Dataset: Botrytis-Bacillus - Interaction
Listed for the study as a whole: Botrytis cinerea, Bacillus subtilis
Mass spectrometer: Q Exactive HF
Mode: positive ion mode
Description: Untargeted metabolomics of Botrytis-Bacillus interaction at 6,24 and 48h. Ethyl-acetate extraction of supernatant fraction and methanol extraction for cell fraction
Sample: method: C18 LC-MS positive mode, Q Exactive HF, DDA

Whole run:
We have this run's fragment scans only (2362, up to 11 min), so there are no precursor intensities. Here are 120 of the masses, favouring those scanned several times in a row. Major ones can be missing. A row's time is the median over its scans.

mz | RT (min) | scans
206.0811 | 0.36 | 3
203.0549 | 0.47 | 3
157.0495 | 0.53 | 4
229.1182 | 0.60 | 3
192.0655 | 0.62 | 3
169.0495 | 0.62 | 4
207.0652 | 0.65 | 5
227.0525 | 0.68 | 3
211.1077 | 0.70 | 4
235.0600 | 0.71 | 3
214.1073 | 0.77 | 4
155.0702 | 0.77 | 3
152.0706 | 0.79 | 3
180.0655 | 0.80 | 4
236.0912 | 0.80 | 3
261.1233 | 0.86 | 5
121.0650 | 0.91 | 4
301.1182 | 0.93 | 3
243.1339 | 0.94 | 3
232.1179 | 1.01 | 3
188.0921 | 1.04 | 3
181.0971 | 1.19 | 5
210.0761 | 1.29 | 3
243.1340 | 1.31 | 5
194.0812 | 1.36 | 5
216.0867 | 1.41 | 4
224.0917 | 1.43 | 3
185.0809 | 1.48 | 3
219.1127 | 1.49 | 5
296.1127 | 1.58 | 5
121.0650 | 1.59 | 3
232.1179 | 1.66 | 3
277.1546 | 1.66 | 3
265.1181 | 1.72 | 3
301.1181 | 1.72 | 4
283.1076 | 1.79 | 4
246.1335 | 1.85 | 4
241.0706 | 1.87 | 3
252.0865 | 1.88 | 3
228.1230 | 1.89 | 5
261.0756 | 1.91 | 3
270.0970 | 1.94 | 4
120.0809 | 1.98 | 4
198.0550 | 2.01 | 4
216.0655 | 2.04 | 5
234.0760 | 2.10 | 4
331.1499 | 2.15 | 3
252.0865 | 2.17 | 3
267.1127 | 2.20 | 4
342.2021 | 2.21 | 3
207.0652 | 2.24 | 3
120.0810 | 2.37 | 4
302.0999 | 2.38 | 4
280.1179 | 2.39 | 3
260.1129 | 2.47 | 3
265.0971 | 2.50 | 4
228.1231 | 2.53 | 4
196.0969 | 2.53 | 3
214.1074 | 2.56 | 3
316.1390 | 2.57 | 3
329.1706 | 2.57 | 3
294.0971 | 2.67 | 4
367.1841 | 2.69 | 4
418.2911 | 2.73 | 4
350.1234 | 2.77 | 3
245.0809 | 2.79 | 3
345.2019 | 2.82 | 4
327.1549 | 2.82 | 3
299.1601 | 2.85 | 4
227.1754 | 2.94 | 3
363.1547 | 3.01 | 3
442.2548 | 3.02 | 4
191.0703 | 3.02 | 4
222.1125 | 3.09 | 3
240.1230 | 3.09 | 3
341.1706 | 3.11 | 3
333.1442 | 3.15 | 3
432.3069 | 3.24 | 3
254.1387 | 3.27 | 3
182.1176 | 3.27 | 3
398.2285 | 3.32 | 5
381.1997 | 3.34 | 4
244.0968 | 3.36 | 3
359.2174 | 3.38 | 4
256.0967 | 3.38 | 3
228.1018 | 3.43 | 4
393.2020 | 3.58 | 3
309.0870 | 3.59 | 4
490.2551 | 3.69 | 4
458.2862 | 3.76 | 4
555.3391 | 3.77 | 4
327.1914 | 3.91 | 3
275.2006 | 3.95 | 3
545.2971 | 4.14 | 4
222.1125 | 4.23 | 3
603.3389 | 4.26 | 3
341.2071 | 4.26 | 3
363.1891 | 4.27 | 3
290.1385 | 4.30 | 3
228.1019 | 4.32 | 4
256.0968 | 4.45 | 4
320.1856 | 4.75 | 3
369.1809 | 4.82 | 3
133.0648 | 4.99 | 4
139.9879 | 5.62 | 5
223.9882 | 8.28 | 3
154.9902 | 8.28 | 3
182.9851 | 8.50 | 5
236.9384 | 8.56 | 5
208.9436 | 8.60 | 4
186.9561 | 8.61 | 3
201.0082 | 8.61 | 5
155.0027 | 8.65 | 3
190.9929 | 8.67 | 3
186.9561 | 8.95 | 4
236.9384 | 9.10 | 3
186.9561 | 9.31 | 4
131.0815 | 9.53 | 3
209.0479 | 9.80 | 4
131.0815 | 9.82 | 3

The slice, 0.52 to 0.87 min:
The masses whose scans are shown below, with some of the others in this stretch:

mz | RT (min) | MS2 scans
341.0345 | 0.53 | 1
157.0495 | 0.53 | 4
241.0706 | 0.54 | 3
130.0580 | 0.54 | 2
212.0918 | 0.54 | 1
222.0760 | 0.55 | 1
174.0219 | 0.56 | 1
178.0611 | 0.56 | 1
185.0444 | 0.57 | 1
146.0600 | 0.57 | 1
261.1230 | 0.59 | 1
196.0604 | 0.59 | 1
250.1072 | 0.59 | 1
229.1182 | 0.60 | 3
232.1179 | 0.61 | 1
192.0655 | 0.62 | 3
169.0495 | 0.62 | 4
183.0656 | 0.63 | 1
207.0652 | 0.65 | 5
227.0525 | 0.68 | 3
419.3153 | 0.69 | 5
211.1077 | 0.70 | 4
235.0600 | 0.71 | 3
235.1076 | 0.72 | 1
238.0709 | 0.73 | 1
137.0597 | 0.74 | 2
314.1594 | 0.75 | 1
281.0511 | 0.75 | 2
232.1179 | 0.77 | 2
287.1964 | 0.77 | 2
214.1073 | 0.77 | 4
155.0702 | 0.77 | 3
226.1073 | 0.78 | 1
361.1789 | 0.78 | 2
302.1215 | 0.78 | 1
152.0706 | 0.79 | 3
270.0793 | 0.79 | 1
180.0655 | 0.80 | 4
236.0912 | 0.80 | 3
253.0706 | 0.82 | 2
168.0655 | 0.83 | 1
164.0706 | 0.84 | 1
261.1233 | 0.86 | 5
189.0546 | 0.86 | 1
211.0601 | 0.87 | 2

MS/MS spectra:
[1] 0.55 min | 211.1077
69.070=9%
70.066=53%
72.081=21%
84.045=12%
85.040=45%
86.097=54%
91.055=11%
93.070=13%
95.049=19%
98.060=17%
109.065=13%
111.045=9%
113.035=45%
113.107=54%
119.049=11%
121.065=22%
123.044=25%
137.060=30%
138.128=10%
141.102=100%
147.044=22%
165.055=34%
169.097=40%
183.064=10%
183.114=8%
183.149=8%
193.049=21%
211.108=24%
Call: Ion formula C10H15N2O3+; adduct and structure open. Class: Carboxylic acids and derivatives.
Annotated peaks:
69.070 C5H9+ loss of C5H6N2O3
70.066 C4H8N+ loss of C6H7NO3
72.081 C4H10N+ loss of C6H5NO3
84.045 C4H6NO+ loss of C6H9NO2
85.040 C3H5N2O+ loss of C7H10O2
86.097 C5H12N+ loss of C5H3NO3
91.055 C7H7+ loss of C3H8N2O3
93.070 C7H9+ loss of C3H6N2O3
95.049 C6H7O+ loss of C4H8N2O2
98.060 C5H8NO+ loss of C5H7NO2
109.065 C7H9O+ loss of C3H6N2O2
111.045 C6H7O2+ loss of C4H8N2O
113.035 C4H5N2O2+ loss of C6H10O
113.107 C6H13N2+ loss of C4H2O3
119.049 C8H7O+ loss of C2H8N2O2
121.065 C8H9O+ loss of C2H6N2O2
123.044 C7H7O2+ loss of C3H8N2O
137.060 C8H9O2+ loss of C2H6N2O
141.102 C7H13N2O+ loss of C3H2O2
147.044 C9H7O2+
165.055 C9H9O3+ loss of CH6N2
169.097 C8H13N2O2+ loss of C2H2O
183.114 C9H15N2O2+ loss of CO
211.108 C10H15N2O3+ (precursor)

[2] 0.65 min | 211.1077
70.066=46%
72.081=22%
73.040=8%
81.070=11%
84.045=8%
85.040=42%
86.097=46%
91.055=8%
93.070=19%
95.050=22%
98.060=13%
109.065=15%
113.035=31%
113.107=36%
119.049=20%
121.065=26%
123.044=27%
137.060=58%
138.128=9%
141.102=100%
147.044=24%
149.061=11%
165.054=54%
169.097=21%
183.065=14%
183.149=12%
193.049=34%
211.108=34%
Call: Ion formula C10H15N2O3+; adduct and structure open. Class: Carboxylic acids and derivatives.
Annotated peaks:
70.066 C4H8N+ loss of C6H7NO3
72.081 C4H10N+ loss of C6H5NO3
73.040 C2H5N2O+ loss of C8H10O2
81.070 C6H9+ loss of C4H6N2O3
84.045 C4H6NO+ loss of C6H9NO2
85.040 C3H5N2O+ loss of C7H10O2
86.097 C5H12N+ loss of C5H3NO3
91.055 C7H7+ loss of C3H8N2O3
93.070 C7H9+ loss of C3H6N2O3
95.050 C6H7O+ loss of C4H8N2O2
98.060 C5H8NO+ loss of C5H7NO2
109.065 C7H9O+ loss of C3H6N2O2
113.035 C4H5N2O2+ loss of C6H10O
113.107 C6H13N2+ loss of C4H2O3
119.049 C8H7O+ loss of C2H8N2O2
121.065 C8H9O+ loss of C2H6N2O2
123.044 C7H7O2+ loss of C3H8N2O
137.060 C8H9O2+ loss of C2H6N2O
141.102 C7H13N2O+ loss of C3H2O2
147.044 C9H7O2+
149.061 C9H9O2+ loss of CH6N2O
165.054 C9H9O3+ loss of CH6N2
169.097 C8H13N2O2+ loss of C2H2O
211.108 C10H15N2O3+ (precursor)

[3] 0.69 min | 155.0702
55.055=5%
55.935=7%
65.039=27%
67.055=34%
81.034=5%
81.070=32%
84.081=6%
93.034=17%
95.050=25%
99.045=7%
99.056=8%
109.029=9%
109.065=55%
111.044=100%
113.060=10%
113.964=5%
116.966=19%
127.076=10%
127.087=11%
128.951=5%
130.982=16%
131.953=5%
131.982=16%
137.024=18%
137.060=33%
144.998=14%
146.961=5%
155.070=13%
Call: C8H11O3+; most likely C8H10O3 as [M+H]+. No structure assigned.
Annotated peaks:
55.055 C4H7+ loss of C4H4O3
65.039 C5H5+ loss of C3H6O3
67.055 C5H7+ loss of C3H4O3
81.034 C5H5O+ loss of C3H6O2
81.070 C6H9+ loss of C2H2O3
93.034 C6H5O+ loss of C2H6O2
95.050 C6H7O+ loss of C2H4O2
99.045 C5H7O2+ loss of C3H4O
109.029 C6H5O2+ loss of C2H6O
109.065 C7H9O+ loss of CH2O2
111.044 C6H7O2+ loss of C2H4O
113.060 C6H9O2+ loss of C2H2O
127.076 C7H11O2+ loss of CO
137.060 C8H9O2+ loss of H2O
155.070 C8H11O3+ (precursor)

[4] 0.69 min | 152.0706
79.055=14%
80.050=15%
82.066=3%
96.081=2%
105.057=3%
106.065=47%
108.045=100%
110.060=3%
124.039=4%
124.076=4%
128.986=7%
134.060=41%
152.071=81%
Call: Ion formula C8H10NO2+; adduct and structure open. May be an in-source fragment.
Annotated peaks:
79.055 C6H7+ loss of C2H3NO2
80.050 C5H6N+ loss of C3H4O2
106.065 C7H8N+ loss of CH2O2
108.045 C6H6NO+ loss of C2H4O
124.076 C7H10NO+ loss of CO
134.060 C8H8NO+ loss of H2O
152.071 C8H10NO2+ (precursor)

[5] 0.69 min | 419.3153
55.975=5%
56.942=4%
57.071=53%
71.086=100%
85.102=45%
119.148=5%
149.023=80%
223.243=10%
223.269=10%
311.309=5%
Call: C26H43O4+; most likely C26H42O4 as [M+H]+. No structure assigned. Class: Benzene and substituted derivatives.
Annotated peaks:
57.071 C4H9+
71.086 C5H11+
85.102 C6H13+
149.023 C8H5O3+
223.243 C16H31+ loss of C10H12O4

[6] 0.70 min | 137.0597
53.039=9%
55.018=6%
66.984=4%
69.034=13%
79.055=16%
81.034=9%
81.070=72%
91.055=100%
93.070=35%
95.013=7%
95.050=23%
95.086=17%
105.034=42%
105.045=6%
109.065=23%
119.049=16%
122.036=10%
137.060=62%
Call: Comes out with scan 3, and together they fit one molecule, C8H10O3, as [M+H]+ there and [M+H-H2O]+ here. So this ion is probably C8H9O2+.
Annotated peaks:
53.039 C4H5+ loss of C4H4O2
55.018 C3H3O+ loss of C5H6O
69.034 C4H5O+ loss of C4H4O
79.055 C6H7+ loss of C2H2O2
81.034 C5H5O+ loss of C3H4O
81.070 C6H9+ loss of C2O2
91.055 C7H7+ loss of CH2O2
93.070 C7H9+ loss of CO2
95.013 C5H3O2+ loss of C3H6
95.050 C6H7O+ loss of C2H2O
105.034 C7H5O+ loss of CH4O
109.065 C7H9O+ loss of CO
119.049 C8H7O+ loss of H2O
137.060 C8H9O2+ (precursor)

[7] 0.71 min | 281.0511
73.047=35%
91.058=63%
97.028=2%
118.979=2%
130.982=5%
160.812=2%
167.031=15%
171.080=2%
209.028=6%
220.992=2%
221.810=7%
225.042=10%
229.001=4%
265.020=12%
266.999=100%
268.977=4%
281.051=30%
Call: Likely siloxane background ion.

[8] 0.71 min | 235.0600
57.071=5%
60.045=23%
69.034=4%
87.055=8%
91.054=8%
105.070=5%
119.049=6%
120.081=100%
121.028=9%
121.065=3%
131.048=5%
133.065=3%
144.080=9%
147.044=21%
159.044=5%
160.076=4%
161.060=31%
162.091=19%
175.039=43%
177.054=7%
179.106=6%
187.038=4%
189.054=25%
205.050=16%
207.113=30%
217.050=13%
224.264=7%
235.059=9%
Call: Losses from the precursor: CH2O to 205.050, CH2O2 to 189.054, C2H4O2 to 175.039, C2H2O3 to 161.060. By mass alone: 119.049 C8H7O+, 91.054 C7H7+, 87.055 C3H7N2O+. No confident formula. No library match.

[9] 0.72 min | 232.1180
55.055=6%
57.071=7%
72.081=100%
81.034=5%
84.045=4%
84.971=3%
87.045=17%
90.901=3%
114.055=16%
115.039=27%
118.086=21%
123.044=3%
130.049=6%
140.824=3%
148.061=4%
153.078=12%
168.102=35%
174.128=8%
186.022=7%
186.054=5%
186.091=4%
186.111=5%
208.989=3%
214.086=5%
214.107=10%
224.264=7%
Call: [M+H]+ of C10H17NO5; a weak lead is CC(C)C(NC(=O)CCCC(=O)O)C(=O)O or something close to it.
Candidates for C10H17NO5 [M+H]+, with the chance of each:
CC(C)C(NC(=O)CCCC(=O)O)C(=O)O: 0.37
something else: 0.63
Annotated peaks:
55.055 C4H7+ loss of C6H11NO5
57.071 C4H9+ loss of C6H9NO5
72.081 C4H10N+ loss of C6H8O5
81.034 C5H5O+ loss of C5H13NO4
87.045 C4H7O2+ loss of C6H11NO3
114.055 C5H8NO2+ loss of C5H10O3
115.039 C5H7O3+ loss of C5H11NO2
118.086 C5H12NO2+ loss of C5H6O3
130.049 C5H8NO3+ loss of C5H10O2
148.061 C5H10NO4+ loss of C5H8O
153.078 C8H11NO2+•
168.102 C9H14NO2+ loss of CH2O2 + H2O
214.107 C10H16NO4+ loss of H2O

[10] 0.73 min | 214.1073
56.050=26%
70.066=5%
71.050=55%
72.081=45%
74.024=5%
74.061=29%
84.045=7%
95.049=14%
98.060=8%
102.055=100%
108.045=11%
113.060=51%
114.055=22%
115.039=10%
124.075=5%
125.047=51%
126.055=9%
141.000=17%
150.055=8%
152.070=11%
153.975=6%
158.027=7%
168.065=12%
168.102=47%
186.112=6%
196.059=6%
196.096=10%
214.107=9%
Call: Elutes with scan 9, and together they fit one molecule, C10H17NO5, as [M+H]+ there and [M+H-H2O]+ here. From this scan alone: [M+H]+ of C10H15NO4. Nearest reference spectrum 3-oxo-C6-homoserine lactone, CCCC(=O)CC(=O)NC1CCOC1=O; the fit is partial, so an isomer is as likely.
Annotated peaks:
56.050 C3H6N+ loss of C7H10O4
71.050 C4H7O+ loss of C6H9NO3
72.081 C4H10N+ loss of C6H6O4
74.024 C2H4NO2+ loss of C8H12O2
74.061 C3H8NO+ loss of C7H8O3
84.045 C4H6NO+ loss of C6H10O3
95.049 C6H7O+ loss of C4H9NO3
98.060 C5H8NO+ loss of C5H8O3
102.055 C4H8NO2+ loss of C6H8O2
113.060 C6H9O2+ loss of C4H7NO2
126.055 C6H8NO2+ loss of C4H8O2
168.102 C9H14NO2+ loss of CH2O2
186.112 C9H16NO3+ loss of CO
214.107 C10H16NO4+ (precursor)

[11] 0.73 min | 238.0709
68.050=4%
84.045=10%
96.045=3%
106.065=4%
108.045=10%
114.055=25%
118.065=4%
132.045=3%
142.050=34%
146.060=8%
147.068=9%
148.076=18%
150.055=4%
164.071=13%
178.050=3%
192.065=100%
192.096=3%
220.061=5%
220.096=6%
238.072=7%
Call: Ion formula C11H12NO5+; adduct and structure open. Class: Carboxylic acids and derivatives.
Candidates, with the chance of each:
O=C(CN1C(=O)CCC1C(=O)O)c1ccco1 as [M+H]+: 0.21
2-[[2-(furan-2-yl)-2-oxoethyl]amino]pentanedioic acid, O=C(O)CCC(NCC(=O)c1ccco1)C(=O)O as [M+H-H2O]+: 0.11
something else: 0.68
Annotated peaks:
84.045 C4H6NO+ loss of C7H6O4
108.045 C6H6NO+ loss of C5H6O4
114.055 C5H8NO2+ loss of C6H4O3
142.050 C6H8NO3+ loss of C5H4O2
146.060 C9H8NO+ loss of C2H4O4
148.076 C9H10NO+ loss of C2H2O4
150.055 C8H8NO2+ loss of C3H4O3
164.071 C9H10NO2+ loss of C2H2O3
192.065 C10H10NO3+ loss of CH2O2
220.061 C11H10NO4+ loss of H2O
238.072 C11H12NO5+ (precursor)

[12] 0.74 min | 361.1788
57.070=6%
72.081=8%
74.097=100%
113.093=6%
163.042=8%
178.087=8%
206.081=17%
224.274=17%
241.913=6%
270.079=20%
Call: By mass alone: 74.097 C4H12N+, 72.081 C4H10N+, 57.070 C4H9+. Candidate ion formulas, none certain: C19H26ClN4O+ 0.33. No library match.

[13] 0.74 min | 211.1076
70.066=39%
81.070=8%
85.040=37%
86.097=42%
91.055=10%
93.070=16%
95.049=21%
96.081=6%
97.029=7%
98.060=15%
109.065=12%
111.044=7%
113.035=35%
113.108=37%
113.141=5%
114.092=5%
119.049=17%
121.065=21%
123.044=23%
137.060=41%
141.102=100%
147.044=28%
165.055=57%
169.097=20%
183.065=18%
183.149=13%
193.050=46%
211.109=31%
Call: Tentative composition C10H15N2O3+.
Annotated peaks:
70.066 C4H8N+ loss of C6H7NO3
81.070 C6H9+ loss of C4H6N2O3
85.040 C3H5N2O+ loss of C7H10O2
86.097 C5H12N+ loss of C5H3NO3
91.055 C7H7+ loss of C3H8N2O3
93.070 C7H9+ loss of C3H6N2O3
95.049 C6H7O+ loss of C4H8N2O2
96.081 C6H10N+ loss of C4H5NO3
97.029 C5H5O2+ loss of C5H10N2O
98.060 C5H8NO+ loss of C5H7NO2
109.065 C7H9O+ loss of C3H6N2O2
111.044 C6H7O2+ loss of C4H8N2O
113.035 C4H5N2O2+ loss of C6H10O
113.108 C6H13N2+ loss of C4H2O3
114.092 C6H12NO+ loss of C4H3NO2
119.049 C8H7O+ loss of C2H8N2O2
121.065 C8H9O+ loss of C2H6N2O2
123.044 C7H7O2+ loss of C3H8N2O
137.060 C8H9O2+ loss of C2H6N2O
141.102 C7H13N2O+ loss of C3H2O2
147.044 C9H7O2+
165.055 C9H9O3+ loss of CH6N2
169.097 C8H13N2O2+ loss of C2H2O
211.109 C10H15N2O3+ (precursor)

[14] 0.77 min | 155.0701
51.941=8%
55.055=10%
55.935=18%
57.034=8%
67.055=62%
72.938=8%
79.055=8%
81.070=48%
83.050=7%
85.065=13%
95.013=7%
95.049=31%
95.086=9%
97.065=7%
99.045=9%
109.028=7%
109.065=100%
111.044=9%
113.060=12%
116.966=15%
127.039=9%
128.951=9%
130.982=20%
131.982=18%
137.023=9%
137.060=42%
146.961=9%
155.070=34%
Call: C8H11O3+; most likely C8H10O3 as [M+H]+. No structure assigned.
Annotated peaks:
55.055 C4H7+ loss of C4H4O3
57.034 C3H5O+ loss of C5H6O2
67.055 C5H7+ loss of C3H4O3
79.055 C6H7+ loss of C2H4O3
81.070 C6H9+ loss of C2H2O3
83.050 C5H7O+ loss of C3H4O2
85.065 C5H9O+ loss of C3H2O2
95.013 C5H3O2+ loss of C3H8O
95.049 C6H7O+ loss of C2H4O2
97.065 C6H9O+ loss of C2H2O2
99.045 C5H7O2+ loss of C3H4O
109.028 C6H5O2+ loss of C2H6O
109.065 C7H9O+ loss of CH2O2
111.044 C6H7O2+ loss of C2H4O
113.060 C6H9O2+ loss of C2H2O
127.039 C6H7O3+ loss of C2H4
137.060 C8H9O2+ loss of H2O
155.070 C8H11O3+ (precursor)

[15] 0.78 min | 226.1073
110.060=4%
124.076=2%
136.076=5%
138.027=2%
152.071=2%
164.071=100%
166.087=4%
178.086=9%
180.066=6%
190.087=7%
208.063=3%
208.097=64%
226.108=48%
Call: C11H16NO4+; most likely C11H15NO4 as [M+H]+. No structure assigned.
Annotated peaks:
110.060 C6H8NO+ loss of C5H8O3
136.076 C8H10NO+ loss of C3H6O3
164.071 C9H10NO2+ loss of C2H6O2
166.087 C9H12NO2+ loss of C2H4O2
178.086 C10H12NO2+ loss of CH4O2
180.066 C9H10NO3+ loss of C2H6O
190.087 C11H12NO2+ loss of 2 H2O
208.097 C11H14NO3+ loss of H2O
226.108 C11H16NO4+ (precursor)

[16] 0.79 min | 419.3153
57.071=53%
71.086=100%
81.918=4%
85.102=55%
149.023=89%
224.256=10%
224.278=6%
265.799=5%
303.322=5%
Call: C26H43O4+; most likely C26H42O4 as [M+H]+. No structure assigned. Class: Benzene and substituted derivatives.
Annotated peaks:
57.071 C4H9+
71.086 C5H11+
85.102 C6H13+
149.023 C8H5O3+

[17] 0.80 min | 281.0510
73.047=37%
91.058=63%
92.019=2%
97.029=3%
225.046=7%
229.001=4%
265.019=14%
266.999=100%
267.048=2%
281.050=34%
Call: Likely siloxane background ion.

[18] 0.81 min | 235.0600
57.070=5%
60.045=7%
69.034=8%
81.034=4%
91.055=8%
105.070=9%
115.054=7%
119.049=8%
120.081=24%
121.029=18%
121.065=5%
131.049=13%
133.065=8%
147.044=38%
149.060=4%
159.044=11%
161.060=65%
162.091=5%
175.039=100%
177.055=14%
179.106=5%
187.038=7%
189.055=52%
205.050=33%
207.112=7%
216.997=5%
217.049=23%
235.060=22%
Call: Level 4: C12H11O5+.
Annotated peaks:
69.034 C4H5O+ loss of C8H6O4
81.034 C5H5O+ loss of C7H6O4
91.055 C7H7+ loss of C5H4O5
105.070 C8H9+ loss of C4H2O5
115.054 C9H7+ loss of C3H4O5
119.049 C8H7O+ loss of C4H4O4
121.029 C7H5O2+ loss of C5H6O3
121.065 C8H9O+ loss of C4H2O4
131.049 C9H7O+ loss of C3H4O4
133.065 C9H9O+ loss of C3H2O4
147.044 C9H7O2+ loss of C3H4O3
149.060 C9H9O2+ loss of C3H2O3
159.044 C10H7O2+ loss of C2H4O3
161.060 C10H9O2+ loss of C2H2O3
175.039 C10H7O3+ loss of C2H4O2
177.055 C10H9O3+ loss of C2H2O2
189.055 C11H9O3+ loss of CH2O2
205.050 C11H9O4+ loss of CH2O
217.049 C12H9O4+ loss of H2O
235.060 C12H11O5+ (precursor)

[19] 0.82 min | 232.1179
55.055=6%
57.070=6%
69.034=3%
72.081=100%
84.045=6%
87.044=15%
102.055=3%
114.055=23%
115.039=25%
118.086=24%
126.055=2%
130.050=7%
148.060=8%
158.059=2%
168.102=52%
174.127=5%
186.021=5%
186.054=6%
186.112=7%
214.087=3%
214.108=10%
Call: [M+H]+ of C10H17NO5; a weak lead is CC(C)C(NC(=O)CCCC(=O)O)C(=O)O or something close to it. Class: Carboxylic acids and derivatives.
Candidates for C10H17NO5 [M+H]+, with the chance of each:
CC(C)C(NC(=O)CCCC(=O)O)C(=O)O: 0.37
something else: 0.63
Annotated peaks:
55.055 C4H7+ loss of C6H11NO5
57.070 C4H9+ loss of C6H9NO5
72.081 C4H10N+ loss of C6H8O5
84.045 C4H6NO+ loss of C6H12O4
87.044 C4H7O2+ loss of C6H11NO3
114.055 C5H8NO2+ loss of C5H10O3
115.039 C5H7O3+ loss of C5H11NO2
118.086 C5H12NO2+ loss of C5H6O3
130.050 C5H8NO3+ loss of C5H10O2
148.060 C5H10NO4+ loss of C5H8O
168.102 C9H14NO2+ loss of CH2O2 + H2O
214.108 C10H16NO4+ loss of H2O

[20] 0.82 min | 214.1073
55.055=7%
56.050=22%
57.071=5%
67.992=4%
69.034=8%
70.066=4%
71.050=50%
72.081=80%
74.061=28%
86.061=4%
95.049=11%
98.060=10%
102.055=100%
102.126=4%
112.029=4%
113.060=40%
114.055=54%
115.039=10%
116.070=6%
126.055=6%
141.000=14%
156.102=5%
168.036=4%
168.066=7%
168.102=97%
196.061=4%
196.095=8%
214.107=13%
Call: Elutes with scan 9, and together they fit one molecule, C10H17NO5, as [M+H]+ there and [M+H-H2O]+ here. From this scan alone: [M+H]+ of C10H15NO4; best candidate, uncertain: 3-oxo-C6-homoserine lactone, CCCC(=O)CC(=O)NC1CCOC1=O. Class: Carboxylic acids and derivatives.
Candidates for C10H15NO4 [M+H]+, with the chance of each:
3-oxo-C6-homoserine lactone, CCCC(=O)CC(=O)NC1CCOC1=O: 0.52
C#CCCCC(=O)NC(C(=O)O)C(C)O (in silico): 0.06
5-oxo-N-[(3S)-2-oxooxolan-3-yl]hexanamide, CC(=O)CCCC(=O)NC1CCOC1=O: 0.05
4-methyl-3-oxo-N-[(3S)-2-oxooxolan-3-yl]pentanamide, CC(C)C(=O)CC(=O)NC1CCOC1=O: 0.05
something else: 0.32
Annotated peaks:
55.055 C4H7+ loss of C6H9NO4
56.050 C3H6N+ loss of C7H10O4
57.071 C4H9+ loss of C6H7NO4
69.034 C4H5O+ loss of C6H11NO3
70.066 C4H8N+ loss of C6H8O4
71.050 C4H7O+ loss of C6H9NO3
72.081 C4H10N+ loss of C6H6O4
74.061 C3H8NO+ loss of C7H8O3
86.061 C4H8NO+ loss of C6H8O3
95.049 C6H7O+ loss of C4H9NO3
98.060 C5H8NO+ loss of C5H8O3
102.055 C4H8NO2+ loss of C6H8O2
113.060 C6H9O2+ loss of C4H7NO2
114.055 C5H8NO2+ loss of C5H8O2
115.039 C5H7O3+ loss of C5H9NO
116.070 C5H10NO2+ loss of C5H6O2
126.055 C6H8NO2+ loss of C4H8O2
156.102 C8H14NO2+ loss of C2H2O2
168.066 C8H10NO3+ loss of C2H6O
168.102 C9H14NO2+ loss of CH2O2
214.107 C10H16NO4+ (precursor)

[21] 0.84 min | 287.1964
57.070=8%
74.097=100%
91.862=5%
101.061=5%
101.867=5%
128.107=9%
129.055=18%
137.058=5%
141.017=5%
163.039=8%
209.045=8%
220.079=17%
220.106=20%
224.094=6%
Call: C14H27N2O4+; most likely C14H26N2O4 as [M+H]+. No structure assigned.
Annotated peaks:
57.070 C4H9+
74.097 C4H12N+
101.061 C5H9O2+ loss of C9H18N2O2
128.107 C7H14NO+ loss of C7H13NO3
129.055 C6H9O3+ loss of C8H18N2O

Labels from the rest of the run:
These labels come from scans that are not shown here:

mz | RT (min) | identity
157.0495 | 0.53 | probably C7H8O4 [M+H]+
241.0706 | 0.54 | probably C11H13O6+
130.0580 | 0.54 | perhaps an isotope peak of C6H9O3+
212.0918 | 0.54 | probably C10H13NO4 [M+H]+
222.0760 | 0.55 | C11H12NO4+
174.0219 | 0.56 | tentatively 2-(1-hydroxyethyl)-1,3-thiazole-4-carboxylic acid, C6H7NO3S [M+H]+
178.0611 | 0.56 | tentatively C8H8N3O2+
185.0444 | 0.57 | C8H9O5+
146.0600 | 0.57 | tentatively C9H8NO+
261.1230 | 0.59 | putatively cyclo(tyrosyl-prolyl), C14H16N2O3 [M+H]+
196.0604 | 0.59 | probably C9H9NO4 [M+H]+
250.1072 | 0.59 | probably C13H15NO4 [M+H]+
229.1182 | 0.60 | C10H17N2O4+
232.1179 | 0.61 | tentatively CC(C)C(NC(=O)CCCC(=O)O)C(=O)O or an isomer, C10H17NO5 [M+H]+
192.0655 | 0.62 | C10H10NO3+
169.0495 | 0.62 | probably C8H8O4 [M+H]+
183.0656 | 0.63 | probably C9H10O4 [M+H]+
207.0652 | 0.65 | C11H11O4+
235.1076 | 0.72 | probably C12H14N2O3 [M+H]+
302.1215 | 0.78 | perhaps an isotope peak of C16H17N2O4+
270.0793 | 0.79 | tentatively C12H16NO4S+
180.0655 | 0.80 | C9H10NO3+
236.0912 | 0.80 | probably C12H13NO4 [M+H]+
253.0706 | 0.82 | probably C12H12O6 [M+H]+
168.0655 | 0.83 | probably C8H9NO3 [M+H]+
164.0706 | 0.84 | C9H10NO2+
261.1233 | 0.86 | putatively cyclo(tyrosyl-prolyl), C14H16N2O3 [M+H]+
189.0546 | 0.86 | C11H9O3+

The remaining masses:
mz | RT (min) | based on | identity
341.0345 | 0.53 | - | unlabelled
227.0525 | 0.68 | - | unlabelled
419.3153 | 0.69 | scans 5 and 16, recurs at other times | probably C26H42O4 [M+H]+ (perhaps background, or a peak's tail)
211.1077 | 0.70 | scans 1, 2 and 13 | C10H15N2O3+
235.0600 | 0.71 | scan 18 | C12H11O5+
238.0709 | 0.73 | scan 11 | C11H12NO5+
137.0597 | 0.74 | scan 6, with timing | probably [M+H-H2O]+ of the molecule that gives 155.0702 (C8H10O3)
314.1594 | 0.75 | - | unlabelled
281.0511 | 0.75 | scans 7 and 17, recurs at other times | probably a siloxane background ion (perhaps background, or a peak's tail)
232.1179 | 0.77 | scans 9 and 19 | tentatively CC(C)C(NC(=O)CCCC(=O)O)C(=O)O or an isomer, C10H17NO5 [M+H]+
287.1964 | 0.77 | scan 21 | probably C14H26N2O4 [M+H]+
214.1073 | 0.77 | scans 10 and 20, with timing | tentatively 3-oxo-C6-homoserine lactone or an isomer, C10H15NO4 [M+H]+, though it may just be [M+H-H2O]+ of the molecule that gives 232.1179 (tentatively CC(C)C(NC(=O)CCCC(=O)O)C(=O)O or an isomer)
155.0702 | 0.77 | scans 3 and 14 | probably C8H10O3 [M+H]+
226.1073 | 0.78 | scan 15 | probably C11H15NO4 [M+H]+
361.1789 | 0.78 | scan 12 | unlabelled
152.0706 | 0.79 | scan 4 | C8H10NO2+
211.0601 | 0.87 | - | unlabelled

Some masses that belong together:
- At 0.77 min, 2 masses probably come from one molecule, C8H10O3: 155.0702 [M+H]+ and 137.0597 [M+H-H2O]+.